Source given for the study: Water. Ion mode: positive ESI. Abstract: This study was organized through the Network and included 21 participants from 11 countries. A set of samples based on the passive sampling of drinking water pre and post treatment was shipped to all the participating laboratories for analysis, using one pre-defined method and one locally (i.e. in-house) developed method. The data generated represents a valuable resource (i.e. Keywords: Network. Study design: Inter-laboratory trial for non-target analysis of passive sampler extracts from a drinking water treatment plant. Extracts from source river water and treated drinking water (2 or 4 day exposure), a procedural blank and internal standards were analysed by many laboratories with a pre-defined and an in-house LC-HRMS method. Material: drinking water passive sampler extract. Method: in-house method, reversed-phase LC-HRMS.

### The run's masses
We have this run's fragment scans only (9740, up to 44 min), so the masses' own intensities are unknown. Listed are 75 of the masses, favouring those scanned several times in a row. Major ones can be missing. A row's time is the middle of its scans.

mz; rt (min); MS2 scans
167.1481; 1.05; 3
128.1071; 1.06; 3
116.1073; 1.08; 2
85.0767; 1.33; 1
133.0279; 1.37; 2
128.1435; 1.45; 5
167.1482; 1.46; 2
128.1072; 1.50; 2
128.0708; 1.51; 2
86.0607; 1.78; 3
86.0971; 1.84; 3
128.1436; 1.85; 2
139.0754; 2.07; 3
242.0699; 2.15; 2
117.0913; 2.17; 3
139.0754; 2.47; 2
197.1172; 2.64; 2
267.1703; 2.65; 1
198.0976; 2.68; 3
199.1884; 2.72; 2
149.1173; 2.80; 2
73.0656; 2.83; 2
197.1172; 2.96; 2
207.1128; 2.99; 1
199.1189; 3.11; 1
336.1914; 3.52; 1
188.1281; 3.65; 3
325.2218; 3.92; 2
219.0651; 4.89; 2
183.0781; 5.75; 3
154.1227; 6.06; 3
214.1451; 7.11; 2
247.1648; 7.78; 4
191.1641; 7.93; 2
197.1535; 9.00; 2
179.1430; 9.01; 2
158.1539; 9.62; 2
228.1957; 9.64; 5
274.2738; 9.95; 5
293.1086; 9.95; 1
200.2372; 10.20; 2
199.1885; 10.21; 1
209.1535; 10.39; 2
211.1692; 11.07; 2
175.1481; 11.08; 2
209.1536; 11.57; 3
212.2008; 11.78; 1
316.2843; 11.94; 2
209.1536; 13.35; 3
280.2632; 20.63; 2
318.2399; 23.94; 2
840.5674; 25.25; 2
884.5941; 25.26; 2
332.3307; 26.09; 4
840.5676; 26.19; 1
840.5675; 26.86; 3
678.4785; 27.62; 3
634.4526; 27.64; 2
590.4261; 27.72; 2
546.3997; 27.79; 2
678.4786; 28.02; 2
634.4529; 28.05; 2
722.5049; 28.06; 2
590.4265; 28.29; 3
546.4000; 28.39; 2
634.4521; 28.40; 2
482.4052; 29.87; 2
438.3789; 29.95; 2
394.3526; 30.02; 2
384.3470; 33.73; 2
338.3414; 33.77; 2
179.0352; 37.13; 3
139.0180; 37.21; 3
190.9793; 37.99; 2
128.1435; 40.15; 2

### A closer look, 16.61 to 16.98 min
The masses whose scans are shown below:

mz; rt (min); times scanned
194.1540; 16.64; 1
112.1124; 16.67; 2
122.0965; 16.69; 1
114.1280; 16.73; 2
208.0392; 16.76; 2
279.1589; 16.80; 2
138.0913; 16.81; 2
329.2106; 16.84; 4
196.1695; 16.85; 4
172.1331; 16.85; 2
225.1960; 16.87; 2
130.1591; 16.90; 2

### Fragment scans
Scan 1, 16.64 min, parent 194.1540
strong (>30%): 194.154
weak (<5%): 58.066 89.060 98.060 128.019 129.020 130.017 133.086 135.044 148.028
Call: Ion formula probably C12H20NO+. This spectrum alone may not be enough to confirm it.

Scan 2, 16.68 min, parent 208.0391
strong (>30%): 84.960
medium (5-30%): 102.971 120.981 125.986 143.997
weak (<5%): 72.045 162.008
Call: Likely calcium adduct ion: CaC7H10N3O2+.

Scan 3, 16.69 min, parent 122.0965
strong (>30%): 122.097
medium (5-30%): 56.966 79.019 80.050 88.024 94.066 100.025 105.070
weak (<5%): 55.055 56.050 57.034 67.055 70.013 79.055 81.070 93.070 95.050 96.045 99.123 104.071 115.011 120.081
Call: Ion formula probably C8H12N+. This spectrum alone may not be enough to confirm it.

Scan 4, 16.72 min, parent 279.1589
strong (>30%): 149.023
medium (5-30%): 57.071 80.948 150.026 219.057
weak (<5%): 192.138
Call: Candidate ion formulas, none certain: C16H23O4+, score 0.33. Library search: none.

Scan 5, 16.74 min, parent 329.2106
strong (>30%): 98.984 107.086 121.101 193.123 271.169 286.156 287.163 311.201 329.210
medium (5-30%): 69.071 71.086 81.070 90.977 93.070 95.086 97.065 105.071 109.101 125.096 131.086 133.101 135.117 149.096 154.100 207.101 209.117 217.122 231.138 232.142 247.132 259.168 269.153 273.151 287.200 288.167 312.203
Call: Ion C21H29O3+, likely [M+H]+ of C21H28O3; structure open.
Ranked candidates for C21H28O3 [M+H]+:
CCCCCc1cc(O)c2c(c1)OC(C)(C)C1=C2C(=O)C(C)CC1 (0.08)
CCCCCc1cc(O)c2c(c1)OC(C)(C)C1=C2CC(C)CC1=O (0.08)
not listed (0.84)
Fragment ions:
329.210 = precursor
311.201 = C21H27O2+ (loss of H2O)
287.200 = C19H27O2+ (loss of C2H2O)
286.156 = C18H22O3+•
271.169 = C18H23O2+ (loss of C3H6O)
269.153 = C18H21O2+ (loss of C3H8O)
259.168 = C17H23O2+ (loss of C4H6O)
247.132 = C15H19O3+ (loss of C6H10)
231.138 = C15H19O2+ (loss of C6H10O)
217.122 = C14H17O2+ (loss of C7H12O)
209.117 = C12H17O3+ (loss of C9H12)
207.101 = C12H15O3+ (loss of C9H14)
193.123 = C12H17O2+ (loss of C9H12O)
149.096 = C10H13O+ (loss of C11H16O2)
135.117 = C10H15+ (loss of C11H14O3)
133.101 = C10H13+ (loss of C11H16O3)
131.086 = C10H11+ (loss of C11H18O3)
125.096 = C8H13O+
121.101 = C9H13+
109.101 = C8H13+
107.086 = C8H11+
105.071 = C8H9+
97.065 = C6H9O+
95.086 = C7H11+
93.070 = C7H9+
81.070 = C6H9+
71.086 = C5H11+
69.071 = C5H9+

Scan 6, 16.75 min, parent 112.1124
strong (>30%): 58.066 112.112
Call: Ion formula probably C7H14N+. This spectrum alone may not be enough to confirm it.
Ranked candidates for C7H14N [M]+:
1,1-dimethyl-3,6-dihydro-2H-pyridin-1-ium, C[N+]1(C)CC=CCC1 (0.22)
not listed (0.78)
Fragment ions:
112.112 = precursor
58.066 = C3H8N+ (loss of C4H6)

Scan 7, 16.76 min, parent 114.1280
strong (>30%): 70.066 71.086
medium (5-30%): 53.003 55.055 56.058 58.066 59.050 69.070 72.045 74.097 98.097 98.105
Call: Ion formula probably C7H16N+.
Fragment ions:
98.097 = C6H12N+ (loss of CH4)
74.097 = C4H12N+ (loss of C3H4)
71.086 = C5H11+ (loss of C2H5N)
70.066 = C4H8N+ (loss of C3H8)
69.070 = C5H9+ (loss of C2H7N)
58.066 = C3H8N+ (loss of C4H8)
55.055 = C4H7+ (loss of C3H9N)

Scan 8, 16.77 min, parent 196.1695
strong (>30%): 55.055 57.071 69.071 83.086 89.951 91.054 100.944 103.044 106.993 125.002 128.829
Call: Ion formula probably C12H22NO+. Some main peaks are unassigned, so the spectrum may be mixed.

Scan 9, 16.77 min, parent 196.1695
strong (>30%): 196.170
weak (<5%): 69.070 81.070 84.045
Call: Ion C12H22NO+, likely [M+H]+ of C12H21NO; structure open.
Ranked candidates for C12H21NO [M+H]+:
1-azacyclotridec-3-en-2-one, O=C1C=CCCCCCCCCCN1 (0.07)
N-[2-(4-methylcyclohex-3-en-1-yl)propan-2-yl]acetamide, CC(=O)NC(C)(C)C1CC=C(C)CC1 (0.04)
5-(cycloheptylmethyl)pyrrolidin-2-one, O=C1CCC(CC2CCCCCC2)N1 (0.03)
not listed (0.86)
Fragment ions:
196.170 = precursor
84.045 = C4H6NO+ (loss of C8H16)
81.070 = C6H9+ (loss of C6H13NO)
69.070 = C5H9+ (loss of C7H13NO)

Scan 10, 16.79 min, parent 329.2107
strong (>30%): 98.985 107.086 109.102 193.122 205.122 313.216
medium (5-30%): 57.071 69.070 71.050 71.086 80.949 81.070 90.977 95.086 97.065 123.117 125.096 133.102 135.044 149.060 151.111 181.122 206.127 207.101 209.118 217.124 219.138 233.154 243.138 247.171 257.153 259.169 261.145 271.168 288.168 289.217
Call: Ion C21H29O3+, likely [M+H]+ of C21H28O3; structure open.
Fragment ions:
259.169 = C17H23O2+ (loss of C4H6O)
257.153 = C17H21O2+ (loss of C4H8O)
243.138 = C16H19O2+ (loss of C5H10O)
233.154 = C15H21O2+ (loss of C6H8O)
219.138 = C14H19O2+ (loss of C7H10O)
209.118 = C12H17O3+ (loss of C9H12)
207.101 = C12H15O3+ (loss of C9H14)
205.122 = C13H17O2+ (loss of C8H12O)
193.122 = C12H17O2+ (loss of C9H12O)
181.122 = C11H17O2+ (loss of C10H12O)
151.111 = C10H15O+ (loss of C11H14O2)
149.060 = C9H9O2+ (loss of C12H20O)
135.044 = C8H7O2+ (loss of C13H22O)
133.102 = C10H13+ (loss of C11H16O3)
125.096 = C8H13O+
123.117 = C9H15+
109.102 = C8H13+
107.086 = C8H11+
97.065 = C6H9O+
95.086 = C7H11+
81.070 = C6H9+
71.086 = C5H11+
71.050 = C4H7O+
69.070 = C5H9+
57.071 = C4H9+

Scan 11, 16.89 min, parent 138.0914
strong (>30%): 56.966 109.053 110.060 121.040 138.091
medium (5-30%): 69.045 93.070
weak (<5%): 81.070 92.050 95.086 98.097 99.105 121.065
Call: Ion C8H12NO+, likely [M+H]+ of C8H11NO; structure open.
Ranked candidates for C8H11NO [M+H]+:
4-(ethylamino)phenol, CCNc1ccc(O)cc1 (0.15)
not listed (0.85)
Fragment ions:
138.091 = precursor
110.060 = C6H8NO+ (loss of C2H4)
109.053 = C6H7NO+•
93.070 = C7H9+ (loss of CH3NO)

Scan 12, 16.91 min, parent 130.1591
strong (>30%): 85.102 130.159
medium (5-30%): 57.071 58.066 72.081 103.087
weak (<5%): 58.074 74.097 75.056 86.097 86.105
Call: Composition C8H20N+; not identified further.
Fragment ions:
130.159 = precursor
85.102 = C6H13+ (loss of C2H7N)
74.097 = C4H12N+ (loss of C4H8)
72.081 = C4H10N+ (loss of C4H10)
58.066 = C3H8N+ (loss of C5H12)
57.071 = C4H9+ (loss of C4H11N)

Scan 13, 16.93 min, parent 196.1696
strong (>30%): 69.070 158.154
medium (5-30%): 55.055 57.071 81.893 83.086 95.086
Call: Composition C12H22NO+; not identified further.
Fragment ions:
158.154 = C9H20NO+ (loss of C3H2)
95.086 = C7H11+ (loss of C5H11NO)
83.086 = C6H11+ (loss of C6H11NO)
69.070 = C5H9+ (loss of C7H13NO)
57.071 = C4H9+ (loss of C8H13NO)
55.055 = C4H7+ (loss of C8H15NO)

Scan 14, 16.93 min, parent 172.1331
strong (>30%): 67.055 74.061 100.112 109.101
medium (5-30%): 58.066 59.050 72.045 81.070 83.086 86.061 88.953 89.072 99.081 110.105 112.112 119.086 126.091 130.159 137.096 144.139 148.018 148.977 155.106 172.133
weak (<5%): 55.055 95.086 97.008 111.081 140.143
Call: Composition C9H18NO2+; not identified further.
Fragment ions:
172.133 = precursor
155.106 = C9H15O2+ (loss of NH3)
137.096 = C9H13O+ (loss of H2O + NH3)
119.086 = C9H11+ (loss of 2 H2O + NH3)
111.081 = C7H11O+ (loss of C2H7NO)
109.101 = C8H13+ (loss of CH5NO2)
99.081 = C6H11O+ (loss of C3H7NO)
95.086 = C7H11+ (loss of C2H7NO2)
83.086 = C6H11+ (loss of C3H7NO2)
81.070 = C6H9+ (loss of C3H9NO2)
67.055 = C5H7+ (loss of C4H11NO2)
59.050 = C3H7O+ (loss of C6H11NO)
55.055 = C4H7+ (loss of C5H11NO2)

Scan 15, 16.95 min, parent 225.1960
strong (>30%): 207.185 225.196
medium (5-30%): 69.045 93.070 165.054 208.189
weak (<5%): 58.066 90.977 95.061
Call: Ion C13H25N2O+, likely [M+H]+ of C13H24N2O; structure open.
Ranked candidates for C13H24N2O [M+H]+:
1-(1H-imidazol-2-yl)decan-1-ol, CCCCCCCCCC(O)c1ncc[nH]1 (0.36)
1-(1H-imidazol-2-yl)decan-2-ol, CCCCCCCCC(O)Cc1ncc[nH]1 (0.12)
CCCCCCCCCC(O)c1cnc[nH]1 (in silico) (0.04)
not listed (0.48)
Fragment ions:
225.196 = precursor
207.185 = C13H23N2+ (loss of H2O)
93.070 = C7H9+ (loss of C6H16N2O)
69.045 = C3H5N2+ (loss of C10H20O)

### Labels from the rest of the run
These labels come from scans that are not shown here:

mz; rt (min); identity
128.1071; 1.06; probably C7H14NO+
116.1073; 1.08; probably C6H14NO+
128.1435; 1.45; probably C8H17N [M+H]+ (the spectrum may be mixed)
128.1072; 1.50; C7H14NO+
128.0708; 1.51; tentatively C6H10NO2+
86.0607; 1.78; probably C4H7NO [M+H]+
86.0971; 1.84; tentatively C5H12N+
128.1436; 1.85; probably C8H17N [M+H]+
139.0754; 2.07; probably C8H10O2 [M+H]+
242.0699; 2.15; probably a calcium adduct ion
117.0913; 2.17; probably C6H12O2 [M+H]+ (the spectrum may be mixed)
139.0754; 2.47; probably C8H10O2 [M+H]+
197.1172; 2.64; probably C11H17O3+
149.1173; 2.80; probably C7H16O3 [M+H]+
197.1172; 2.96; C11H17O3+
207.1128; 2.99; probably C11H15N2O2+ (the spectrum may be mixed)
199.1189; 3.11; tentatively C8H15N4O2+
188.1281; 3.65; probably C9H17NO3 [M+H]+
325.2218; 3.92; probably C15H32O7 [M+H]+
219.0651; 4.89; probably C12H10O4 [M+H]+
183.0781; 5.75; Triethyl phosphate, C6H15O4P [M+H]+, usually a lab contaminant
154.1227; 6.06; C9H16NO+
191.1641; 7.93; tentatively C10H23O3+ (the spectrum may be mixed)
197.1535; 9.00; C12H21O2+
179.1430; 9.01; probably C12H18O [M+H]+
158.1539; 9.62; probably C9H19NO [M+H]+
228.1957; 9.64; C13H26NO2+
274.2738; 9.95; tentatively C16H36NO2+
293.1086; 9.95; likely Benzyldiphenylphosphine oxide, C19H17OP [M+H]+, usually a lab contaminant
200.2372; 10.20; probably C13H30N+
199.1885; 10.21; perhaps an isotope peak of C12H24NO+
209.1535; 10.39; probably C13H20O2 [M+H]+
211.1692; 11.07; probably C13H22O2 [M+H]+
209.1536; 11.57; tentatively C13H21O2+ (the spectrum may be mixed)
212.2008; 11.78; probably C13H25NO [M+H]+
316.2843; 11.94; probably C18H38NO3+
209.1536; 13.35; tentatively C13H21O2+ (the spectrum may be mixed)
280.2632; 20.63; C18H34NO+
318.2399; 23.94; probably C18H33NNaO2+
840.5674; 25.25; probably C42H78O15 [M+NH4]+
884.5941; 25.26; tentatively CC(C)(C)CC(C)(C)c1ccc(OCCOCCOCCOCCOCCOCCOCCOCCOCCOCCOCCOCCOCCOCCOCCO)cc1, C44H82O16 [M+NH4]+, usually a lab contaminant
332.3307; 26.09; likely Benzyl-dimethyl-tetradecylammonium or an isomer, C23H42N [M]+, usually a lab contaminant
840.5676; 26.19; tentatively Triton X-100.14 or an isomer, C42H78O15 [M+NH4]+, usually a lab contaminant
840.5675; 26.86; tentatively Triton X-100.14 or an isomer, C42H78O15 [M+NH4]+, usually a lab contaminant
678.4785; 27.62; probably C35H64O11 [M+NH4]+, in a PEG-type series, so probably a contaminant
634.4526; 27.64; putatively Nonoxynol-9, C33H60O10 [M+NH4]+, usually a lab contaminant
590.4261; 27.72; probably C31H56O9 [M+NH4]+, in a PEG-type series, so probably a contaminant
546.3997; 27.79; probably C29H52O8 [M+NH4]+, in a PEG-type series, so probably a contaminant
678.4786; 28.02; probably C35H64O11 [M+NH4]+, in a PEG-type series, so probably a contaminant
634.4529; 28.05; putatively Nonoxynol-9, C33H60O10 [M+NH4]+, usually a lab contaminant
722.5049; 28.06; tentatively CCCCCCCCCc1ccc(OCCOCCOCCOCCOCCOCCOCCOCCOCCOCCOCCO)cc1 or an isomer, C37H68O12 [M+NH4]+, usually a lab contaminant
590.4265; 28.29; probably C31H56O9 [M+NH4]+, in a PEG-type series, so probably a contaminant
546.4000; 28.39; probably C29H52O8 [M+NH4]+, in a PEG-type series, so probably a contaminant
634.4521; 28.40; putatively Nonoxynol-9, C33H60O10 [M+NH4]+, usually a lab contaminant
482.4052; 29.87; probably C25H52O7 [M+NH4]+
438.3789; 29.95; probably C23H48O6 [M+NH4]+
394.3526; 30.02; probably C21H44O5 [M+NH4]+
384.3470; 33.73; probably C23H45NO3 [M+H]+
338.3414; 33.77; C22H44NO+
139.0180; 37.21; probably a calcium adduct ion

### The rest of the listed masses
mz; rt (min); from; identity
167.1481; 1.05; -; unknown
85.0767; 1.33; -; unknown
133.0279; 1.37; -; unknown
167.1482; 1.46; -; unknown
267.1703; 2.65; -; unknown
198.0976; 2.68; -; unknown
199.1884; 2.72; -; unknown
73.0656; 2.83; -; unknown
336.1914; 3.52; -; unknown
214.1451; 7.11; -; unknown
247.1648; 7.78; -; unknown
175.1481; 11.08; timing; probably [M+H-2H2O]+ of the molecule that gives 211.1692 (C13H22O2)
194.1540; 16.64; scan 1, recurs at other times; tentatively C12H20NO+ (perhaps background, or a peak's tail)
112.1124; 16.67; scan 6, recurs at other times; tentatively C7H14N+ (perhaps background, or a peak's tail)
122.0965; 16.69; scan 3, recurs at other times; tentatively C8H12N+ (perhaps background, or a peak's tail)
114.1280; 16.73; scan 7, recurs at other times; tentatively C7H16N+ (perhaps background, or a peak's tail)
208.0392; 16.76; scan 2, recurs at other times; probably a calcium adduct ion (perhaps background, or a peak's tail)
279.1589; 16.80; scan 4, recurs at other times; unknown (perhaps background, or a peak's tail)
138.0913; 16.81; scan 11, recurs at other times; probably C8H11NO [M+H]+ (perhaps background, or a peak's tail)
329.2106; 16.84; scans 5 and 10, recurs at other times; probably C21H28O3 [M+H]+ (perhaps background, or a peak's tail)
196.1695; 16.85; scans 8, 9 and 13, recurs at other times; probably C12H21NO [M+H]+ (perhaps background, or a peak's tail)
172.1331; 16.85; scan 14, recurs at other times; C9H18NO2+ (perhaps background, or a peak's tail)
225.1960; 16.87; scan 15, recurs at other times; probably C13H24N2O [M+H]+ (perhaps background, or a peak's tail)
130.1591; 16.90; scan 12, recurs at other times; C8H20N+ (perhaps background, or a peak's tail)
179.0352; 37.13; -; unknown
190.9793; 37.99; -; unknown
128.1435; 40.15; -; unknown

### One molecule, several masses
- At 11.07 min, 2 masses probably come from one molecule, C13H22O2: 211.1692 [M+H]+ and 175.1481 [M+H-2H2O]+.